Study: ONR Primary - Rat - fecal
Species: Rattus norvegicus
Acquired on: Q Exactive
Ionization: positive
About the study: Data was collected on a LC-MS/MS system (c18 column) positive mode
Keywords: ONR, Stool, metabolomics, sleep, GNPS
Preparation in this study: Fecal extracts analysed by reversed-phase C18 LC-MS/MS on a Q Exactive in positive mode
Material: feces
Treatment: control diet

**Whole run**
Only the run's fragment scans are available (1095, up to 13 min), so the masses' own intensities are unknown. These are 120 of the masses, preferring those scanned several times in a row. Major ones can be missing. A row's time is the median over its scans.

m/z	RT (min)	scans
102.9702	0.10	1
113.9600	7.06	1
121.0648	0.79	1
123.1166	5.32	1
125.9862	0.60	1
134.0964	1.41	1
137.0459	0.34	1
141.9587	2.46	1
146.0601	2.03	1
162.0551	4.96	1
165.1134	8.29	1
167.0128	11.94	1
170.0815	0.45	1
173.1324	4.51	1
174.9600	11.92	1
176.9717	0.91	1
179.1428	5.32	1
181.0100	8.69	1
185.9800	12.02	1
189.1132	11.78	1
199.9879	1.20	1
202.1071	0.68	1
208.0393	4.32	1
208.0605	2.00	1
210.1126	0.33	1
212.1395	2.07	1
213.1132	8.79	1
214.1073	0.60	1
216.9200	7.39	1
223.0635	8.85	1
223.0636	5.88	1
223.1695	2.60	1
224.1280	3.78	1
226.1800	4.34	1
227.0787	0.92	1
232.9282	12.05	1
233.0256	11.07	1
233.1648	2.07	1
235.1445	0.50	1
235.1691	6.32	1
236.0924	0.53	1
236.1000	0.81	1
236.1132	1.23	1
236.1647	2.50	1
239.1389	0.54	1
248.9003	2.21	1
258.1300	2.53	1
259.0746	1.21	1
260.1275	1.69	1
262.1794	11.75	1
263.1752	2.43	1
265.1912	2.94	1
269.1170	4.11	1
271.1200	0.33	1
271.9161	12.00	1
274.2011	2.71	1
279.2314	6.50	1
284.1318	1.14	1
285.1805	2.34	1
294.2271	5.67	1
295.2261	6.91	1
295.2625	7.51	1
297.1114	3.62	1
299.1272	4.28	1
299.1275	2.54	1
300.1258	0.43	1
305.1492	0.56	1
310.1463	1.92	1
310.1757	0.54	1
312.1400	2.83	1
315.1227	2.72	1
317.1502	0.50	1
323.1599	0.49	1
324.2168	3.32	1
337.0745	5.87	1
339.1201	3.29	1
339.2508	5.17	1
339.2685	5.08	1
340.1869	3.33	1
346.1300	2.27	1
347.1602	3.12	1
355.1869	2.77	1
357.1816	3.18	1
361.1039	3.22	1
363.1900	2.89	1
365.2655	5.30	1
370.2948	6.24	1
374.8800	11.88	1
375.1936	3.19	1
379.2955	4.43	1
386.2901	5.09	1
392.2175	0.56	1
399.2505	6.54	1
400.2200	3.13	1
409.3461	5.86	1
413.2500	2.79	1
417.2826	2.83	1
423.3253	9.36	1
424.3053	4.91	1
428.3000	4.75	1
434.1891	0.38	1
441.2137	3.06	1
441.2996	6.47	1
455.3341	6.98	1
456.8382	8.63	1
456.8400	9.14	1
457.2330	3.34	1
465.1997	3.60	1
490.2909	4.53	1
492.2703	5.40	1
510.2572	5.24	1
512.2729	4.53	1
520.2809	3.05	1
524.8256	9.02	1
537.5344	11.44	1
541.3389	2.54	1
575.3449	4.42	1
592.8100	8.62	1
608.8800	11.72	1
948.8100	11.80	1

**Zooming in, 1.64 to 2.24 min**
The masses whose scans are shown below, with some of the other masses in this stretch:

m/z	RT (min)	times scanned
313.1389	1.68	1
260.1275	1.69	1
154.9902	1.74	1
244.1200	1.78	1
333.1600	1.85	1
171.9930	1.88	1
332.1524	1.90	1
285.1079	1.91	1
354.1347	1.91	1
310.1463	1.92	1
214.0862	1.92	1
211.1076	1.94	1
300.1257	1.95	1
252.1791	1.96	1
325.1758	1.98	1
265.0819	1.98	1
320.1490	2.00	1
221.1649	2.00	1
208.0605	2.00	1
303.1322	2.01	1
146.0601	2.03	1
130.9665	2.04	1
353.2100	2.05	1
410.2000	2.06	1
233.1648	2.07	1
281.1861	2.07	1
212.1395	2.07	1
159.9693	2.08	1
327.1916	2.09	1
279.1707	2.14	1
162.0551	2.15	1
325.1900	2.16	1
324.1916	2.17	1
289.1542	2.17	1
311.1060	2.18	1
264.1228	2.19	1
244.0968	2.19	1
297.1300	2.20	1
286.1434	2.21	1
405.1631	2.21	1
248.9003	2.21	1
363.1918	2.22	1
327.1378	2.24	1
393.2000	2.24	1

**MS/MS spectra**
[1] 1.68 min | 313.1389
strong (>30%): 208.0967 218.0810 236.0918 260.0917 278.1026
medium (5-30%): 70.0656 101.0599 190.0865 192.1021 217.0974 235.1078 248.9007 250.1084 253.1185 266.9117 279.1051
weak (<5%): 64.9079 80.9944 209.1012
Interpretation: C14H21N2O6+; most likely C14H20N2O6 as [M+H]+. No structure assigned. Confidence 0.83.
Peak formulas, by exact mass: 278.1026: C14H16NO5+ (loss of H2O + NH3) | 260.0917: C14H14NO4+ (loss of 2 H2O + NH3) | 253.1185: C12H17N2O4+ (loss of C2H4O2) | 250.1084: C13H16NO4+ (loss of CH5NO2) | 236.0918: C12H14NO4+ (loss of C2H7NO2) | 235.1078: C12H15N2O3+ (loss of C2H6O3) | 218.0810: C12H12NO3+ | 217.0974: C12H13N2O2+ | 208.0967: C11H14NO3+ | 192.1021: C11H14NO2+ | 190.0865: C11H12NO2+ | 101.0599: C5H9O2+ | 70.0656: C4H8N+

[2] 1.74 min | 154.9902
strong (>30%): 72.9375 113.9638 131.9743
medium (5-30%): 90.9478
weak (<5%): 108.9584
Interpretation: Likely inorganic or metal-containing ion. Confidence 0.80.

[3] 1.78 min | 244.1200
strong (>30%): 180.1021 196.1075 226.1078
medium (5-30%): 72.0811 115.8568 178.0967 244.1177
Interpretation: C11H18NO5+; most likely C11H17NO5 as [M+H]+. No structure assigned. Confidence 0.74.
Peak formulas, by exact mass: 244.1177: C11H18NO5+ (precursor) | 226.1078: C11H16NO4+ (loss of H2O) | 180.1021: C10H14NO2+ (loss of CH2O2 + H2O) | 72.0811: C4H10N+

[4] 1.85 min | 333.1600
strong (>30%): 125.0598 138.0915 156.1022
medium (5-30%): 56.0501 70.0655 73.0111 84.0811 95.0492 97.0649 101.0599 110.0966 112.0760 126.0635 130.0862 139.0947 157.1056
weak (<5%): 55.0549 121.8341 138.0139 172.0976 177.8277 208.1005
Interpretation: Tentative formulas, best first: C21H21N2O2+ 0.53. The first would be C21H20N2O2 as [M+H]+. Under C21H21N2O2+: assigned product ions: 156.1022 C8H14NO2+, 138.0915 C8H12NO+, 130.0862 C6H12NO2+, 125.0598 C7H9O2+, 112.0760 C6H10NO+, 110.0966 C7H12N+, 101.0599 C5H9O2+, 97.0649 C6H9O+, 95.0492 C6H7O+, 84.0811 C5H10N+, 70.0655 C4H8N+, 56.0501 C3H6N+. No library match.

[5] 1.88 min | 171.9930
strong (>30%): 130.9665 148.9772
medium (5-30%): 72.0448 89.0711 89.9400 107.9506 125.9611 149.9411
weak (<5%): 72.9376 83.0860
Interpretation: Likely inorganic or metal-containing ion. Confidence 0.80.

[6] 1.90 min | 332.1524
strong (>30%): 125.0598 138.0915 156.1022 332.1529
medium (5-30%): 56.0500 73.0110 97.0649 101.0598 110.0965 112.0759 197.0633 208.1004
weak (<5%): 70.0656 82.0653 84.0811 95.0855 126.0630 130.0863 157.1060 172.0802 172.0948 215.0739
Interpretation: Tentative composition C15H26NO5S+. Confidence 0.71.
Peak formulas, by exact mass: 332.1529: C15H26NO5S+ (precursor) | 208.1004: C8H18NO3S+ | 197.0633: C10H13O2S+ | 172.0802: C8H14NOS+ | 156.1022: C8H14NO2+ | 138.0915: C8H12NO+ | 130.0863: C6H12NO2+ | 125.0598: C7H9O2+ | 112.0759: C6H10NO+ | 110.0965: C7H12N+ | 101.0598: C5H9O2+ | 97.0649: C6H9O+ | 95.0855: C7H11+ | 73.0110: C3H5S+ | 70.0656: C4H8N+ | 56.0500: C3H6N+

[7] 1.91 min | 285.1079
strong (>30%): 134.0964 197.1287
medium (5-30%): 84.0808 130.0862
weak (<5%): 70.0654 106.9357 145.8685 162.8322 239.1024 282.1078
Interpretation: Formula C12H16N2O6 ([M+H]+), rings plus double bonds: 6. No structure assigned.
Peak formulas, by exact mass: 239.1024: C11H15N2O4+ (loss of CH2O2) | 197.1287: C10H17N2O2+ (loss of C2O4) | 134.0964: C9H12N+ | 130.0862: C6H12NO2+ | 84.0808: C5H10N+ | 70.0654: C4H8N+

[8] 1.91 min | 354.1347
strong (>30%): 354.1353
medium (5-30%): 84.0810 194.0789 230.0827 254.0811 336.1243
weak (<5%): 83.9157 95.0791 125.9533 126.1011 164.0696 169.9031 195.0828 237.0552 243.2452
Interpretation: Tentative composition C15H25NNaO5S+. This ion alone may not settle the call. Confidence 0.70.
Peak formulas, by exact mass: 354.1353: C15H25NNaO5S+ (precursor) | 336.1243: C15H23NNaO4S+ (loss of H2O) | 254.0811: C10H17NNaO3S+ | 237.0552: C10H14NaO3S+ | 230.0827: C8H17NNaO3S+ | 194.0789: C8H13NNaO3+ | 84.0810: C5H10N+

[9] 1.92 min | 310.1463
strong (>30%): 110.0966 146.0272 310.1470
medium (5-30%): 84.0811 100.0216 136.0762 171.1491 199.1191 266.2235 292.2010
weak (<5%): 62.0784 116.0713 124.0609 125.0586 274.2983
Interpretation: Tentative composition C16H24NO3S+. A better scan would help confirm this. Confidence 0.69.
Ranked candidates for C16H23NO3S [M+H]+: CCC(C)(C)c1ccc(OCC2NC(C(=O)O)CS2)cc1, p=17% | Cc1ccc(C(C)(C)C)c(OCC2NC(C(=O)O)CS2)c1, p=3% | none of these, p=80%
Peak formulas, by exact mass: 310.1470: C16H24NO3S+ (precursor) | 146.0272: C5H8NO2S+ | 136.0762: C8H10NO+ | 116.0713: C5H10NO2+ | 110.0966: C7H12N+ | 100.0216: C4H6NS+ | 84.0811: C5H10N+

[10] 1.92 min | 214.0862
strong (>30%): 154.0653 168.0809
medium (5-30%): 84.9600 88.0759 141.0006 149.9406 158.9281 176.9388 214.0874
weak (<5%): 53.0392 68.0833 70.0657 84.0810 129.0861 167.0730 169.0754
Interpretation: C13H12NO2+; most likely C13H11NO2 as [M+H]+. No structure assigned. Confidence 0.71.
Peak formulas, by exact mass: 214.0874: C13H12NO2+ (precursor) | 168.0809: C12H10N+ (loss of CH2O2) | 154.0653: C11H8N+ (loss of C2H4O2)

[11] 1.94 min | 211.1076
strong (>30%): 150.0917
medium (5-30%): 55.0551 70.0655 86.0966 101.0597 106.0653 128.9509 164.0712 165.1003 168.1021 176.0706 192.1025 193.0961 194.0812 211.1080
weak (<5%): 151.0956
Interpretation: C10H15N2O3+; most likely C10H14N2O3 as [M+H]+. No structure assigned. Confidence 0.96.
Ranked candidates for C10H14N2O3 [M+H]+: NC(=O)c1ccn(CCCCC(=O)O)c1 (in silico), p=10% | none of these, p=90%
Peak formulas, by exact mass: 211.1080: C10H15N2O3+ (precursor) | 194.0812: C10H12NO3+ (loss of NH3) | 176.0706: C10H10NO2+ (loss of H2O + NH3) | 168.1021: C9H14NO2+ (loss of HNCO) | 164.0712: C9H10NO2+ (loss of CH5NO) | 150.0917: C9H12NO+ (loss of CH3NO2) | 106.0653: C7H8N+ | 101.0597: C5H9O2+ | 86.0966: C5H12N+ | 70.0655: C4H8N+ | 55.0551: C4H7+

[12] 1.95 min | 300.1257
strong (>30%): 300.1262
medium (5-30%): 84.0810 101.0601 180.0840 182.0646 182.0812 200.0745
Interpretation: Tentative composition C14H22NO4S+. Confidence 0.51.
Ranked candidates for C14H21NO4S [M+H]+: CC(C)(C)OC(=O)Nc1cc(C(C)(C)C)sc1C(=O)O, p=14% | none of these, p=86%
Peak formulas, by exact mass: 300.1262: C14H22NO4S+ (precursor) | 200.0745: C9H14NO2S+ | 182.0812: C9H12NO3+ | 182.0646: C9H12NOS+ | 180.0840: C10H14NS+ | 101.0601: C5H9O2+ | 84.0810: C5H10N+

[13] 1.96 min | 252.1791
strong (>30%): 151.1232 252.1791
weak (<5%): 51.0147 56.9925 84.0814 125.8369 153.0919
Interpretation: By mass alone: 84.0814 C5H10N+. No confident formula. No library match.

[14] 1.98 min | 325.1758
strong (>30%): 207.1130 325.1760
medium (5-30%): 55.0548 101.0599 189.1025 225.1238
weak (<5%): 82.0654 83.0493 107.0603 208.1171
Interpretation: Tentative composition C16H25N2O5+. A better scan would help confirm this. Confidence 0.68.
Peak formulas, by exact mass: 325.1760: C16H25N2O5+ (precursor) | 225.1238: C11H17N2O3+ | 207.1130: C11H15N2O2+ | 189.1025: C11H13N2O+ | 107.0603: C6H7N2+ | 101.0599: C5H9O2+ | 83.0493: C5H7O+ | 55.0548: C4H7+

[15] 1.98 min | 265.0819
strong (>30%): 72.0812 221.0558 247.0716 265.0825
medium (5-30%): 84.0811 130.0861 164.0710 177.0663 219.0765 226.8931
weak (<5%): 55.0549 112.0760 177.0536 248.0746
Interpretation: Tentative composition C12H13N2O5+. Confidence 0.64.
Peak formulas, by exact mass: 265.0825: C12H13N2O5+ (precursor) | 247.0716: C12H11N2O4+ (loss of H2O) | 221.0558: C10H9N2O4+ (loss of C2H4O) | 219.0765: C11H11N2O3+ (loss of CH2O2) | 177.0663: C9H9N2O2+ (loss of C3H4O3) | 164.0710: C9H10NO2+ | 112.0760: C6H10NO+

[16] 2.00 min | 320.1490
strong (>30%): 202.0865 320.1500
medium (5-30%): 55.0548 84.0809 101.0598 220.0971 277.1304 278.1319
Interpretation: Tentative composition C17H22NO5+. Confidence 0.60.
Peak formulas, by exact mass: 320.1500: C17H22NO5+ (precursor) | 277.1304: C15H19NO4+• | 220.0971: C12H14NO3+ | 202.0865: C12H12NO2+ | 101.0598: C5H9O2+ | 84.0809: C5H10N+ | 55.0548: C4H7+

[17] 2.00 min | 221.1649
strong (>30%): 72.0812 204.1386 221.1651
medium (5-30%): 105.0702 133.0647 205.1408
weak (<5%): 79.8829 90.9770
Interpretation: C13H21N2O+; most likely C13H20N2O as [M+H]+. No structure assigned. Confidence 1.00.
Peak formulas, by exact mass: 221.1651: C13H21N2O+ (precursor) | 204.1386: C13H18NO+ (loss of NH3) | 133.0647: C9H9O+ (loss of C4H12N2) | 105.0702: C8H9+ | 72.0812: C4H10N+

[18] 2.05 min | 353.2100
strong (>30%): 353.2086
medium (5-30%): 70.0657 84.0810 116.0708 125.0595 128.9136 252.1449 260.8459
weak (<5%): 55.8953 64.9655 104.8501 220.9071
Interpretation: By mass alone: 116.0708 C5H10NO2+, 84.0810 C5H10N+, 70.0657 C4H8N+. Possible markers: 84.0810 (lysine or pipecolate immonium), 70.0657 (proline immonium). No confident formula. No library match.

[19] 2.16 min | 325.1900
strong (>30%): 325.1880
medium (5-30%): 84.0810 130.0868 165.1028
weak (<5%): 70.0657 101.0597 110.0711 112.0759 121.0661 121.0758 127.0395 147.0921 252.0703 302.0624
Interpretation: Tentative formulas, best first: C20H25N2O2+ 0.50. Under C20H25N2O2+: assigned product ions: 165.1028 C9H13N2O+, 147.0921 C9H11N2+, 130.0868 C6H12NO2+, 121.0758 C7H9N2+, 112.0759 C6H10NO+, 101.0597 C5H9O2+, 84.0810 C5H10N+, 70.0657 C4H8N+. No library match.

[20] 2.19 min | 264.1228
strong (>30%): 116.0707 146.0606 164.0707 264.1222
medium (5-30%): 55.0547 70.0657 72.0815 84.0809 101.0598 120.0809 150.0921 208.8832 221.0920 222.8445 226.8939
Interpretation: C14H18NO4+; most likely C14H17NO4 as [M+H]+. No structure assigned. Confidence 0.82.
Peak formulas, by exact mass: 264.1222: C14H18NO4+ (precursor) | 164.0707: C9H10NO2+ | 150.0921: C9H12NO+ | 146.0606: C9H8NO+ | 120.0809: C8H10N+ | 116.0707: C5H10NO2+ | 101.0598: C5H9O2+ | 84.0809: C5H10N+ | 72.0815: C4H10N+ | 70.0657: C4H8N+ | 55.0547: C4H7+

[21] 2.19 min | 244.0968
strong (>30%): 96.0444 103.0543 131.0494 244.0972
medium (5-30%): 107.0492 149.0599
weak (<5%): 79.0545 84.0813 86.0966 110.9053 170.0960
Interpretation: Ion formula C14H14NO3+; adduct and structure open. Confidence 0.94. Likely class: Phenylpropanoic acids.
Peak formulas, by exact mass: 244.0972: C14H14NO3+ (precursor) | 170.0960: C12H12N+ (loss of C2H2O3) | 149.0599: C9H9O2+ (loss of C5H5NO) | 131.0494: C9H7O+ | 107.0492: C7H7O+ | 103.0543: C8H7+ | 96.0444: C5H6NO+

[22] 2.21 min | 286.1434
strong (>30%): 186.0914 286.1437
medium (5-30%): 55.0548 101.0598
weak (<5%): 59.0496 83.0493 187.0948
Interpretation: Ion formula C17H20NO3+; adduct and structure open. Confidence 1.00.
Peak formulas, by exact mass: 286.1437: C17H20NO3+ (precursor) | 186.0914: C12H12NO+ | 101.0598: C5H9O2+ | 83.0493: C5H7O+ | 55.0548: C4H7+

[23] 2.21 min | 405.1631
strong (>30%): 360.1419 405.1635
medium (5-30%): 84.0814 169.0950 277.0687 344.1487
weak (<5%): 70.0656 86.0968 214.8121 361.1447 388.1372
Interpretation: Precursor loses CH3NO to 360.1419. Tentative formulas, best first: C24H25N2O2S+ 0.63; C18H26N2NaO7+ 0.26. The first would be C24H24N2O2S as [M+H]+. Under C24H25N2O2S+: assigned product ions: 388.1372 C24H22NO2S+, 360.1419 C23H22NOS+, 344.1487 C23H22NS+, 277.0687 C18H13OS+, 84.0814 C5H10N+. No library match.

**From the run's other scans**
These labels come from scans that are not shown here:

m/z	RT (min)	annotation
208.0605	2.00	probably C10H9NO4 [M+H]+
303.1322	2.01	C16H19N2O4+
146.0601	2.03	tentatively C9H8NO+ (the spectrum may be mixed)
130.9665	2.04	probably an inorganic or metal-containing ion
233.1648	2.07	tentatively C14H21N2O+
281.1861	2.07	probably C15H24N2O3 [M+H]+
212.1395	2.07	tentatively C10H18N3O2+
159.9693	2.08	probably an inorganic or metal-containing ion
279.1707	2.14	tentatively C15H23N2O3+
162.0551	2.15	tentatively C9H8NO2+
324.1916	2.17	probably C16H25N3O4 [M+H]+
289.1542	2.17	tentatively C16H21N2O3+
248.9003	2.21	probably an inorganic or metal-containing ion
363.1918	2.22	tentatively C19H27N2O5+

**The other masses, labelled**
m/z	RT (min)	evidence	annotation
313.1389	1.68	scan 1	probably C14H20N2O6 [M+H]+
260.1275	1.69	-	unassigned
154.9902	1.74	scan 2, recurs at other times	probably an inorganic or metal-containing ion (perhaps background, or a peak's tail)
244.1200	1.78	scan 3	probably C11H17NO5 [M+H]+
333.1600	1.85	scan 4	unassigned
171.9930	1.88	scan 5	probably an inorganic or metal-containing ion
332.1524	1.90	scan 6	tentatively C15H26NO5S+
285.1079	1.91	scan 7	probably C12H16N2O6 [M+H]+
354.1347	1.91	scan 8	tentatively C15H25NNaO5S+
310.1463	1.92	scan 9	tentatively C16H24NO3S+
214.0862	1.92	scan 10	probably C13H11NO2 [M+H]+
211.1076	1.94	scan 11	probably C10H14N2O3 [M+H]+
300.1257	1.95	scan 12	tentatively C14H22NO4S+
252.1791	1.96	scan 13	unassigned
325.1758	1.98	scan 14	tentatively C16H25N2O5+
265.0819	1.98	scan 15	tentatively C12H13N2O5+
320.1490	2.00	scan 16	tentatively C17H22NO5+
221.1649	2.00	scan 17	probably C13H20N2O [M+H]+
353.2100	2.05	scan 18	unassigned
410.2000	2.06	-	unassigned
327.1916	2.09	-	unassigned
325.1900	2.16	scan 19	unassigned
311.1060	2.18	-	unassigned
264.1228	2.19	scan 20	probably C14H17NO4 [M+H]+
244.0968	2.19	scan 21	C14H14NO3+
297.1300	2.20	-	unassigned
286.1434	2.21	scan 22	C17H20NO3+
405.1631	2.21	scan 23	unassigned
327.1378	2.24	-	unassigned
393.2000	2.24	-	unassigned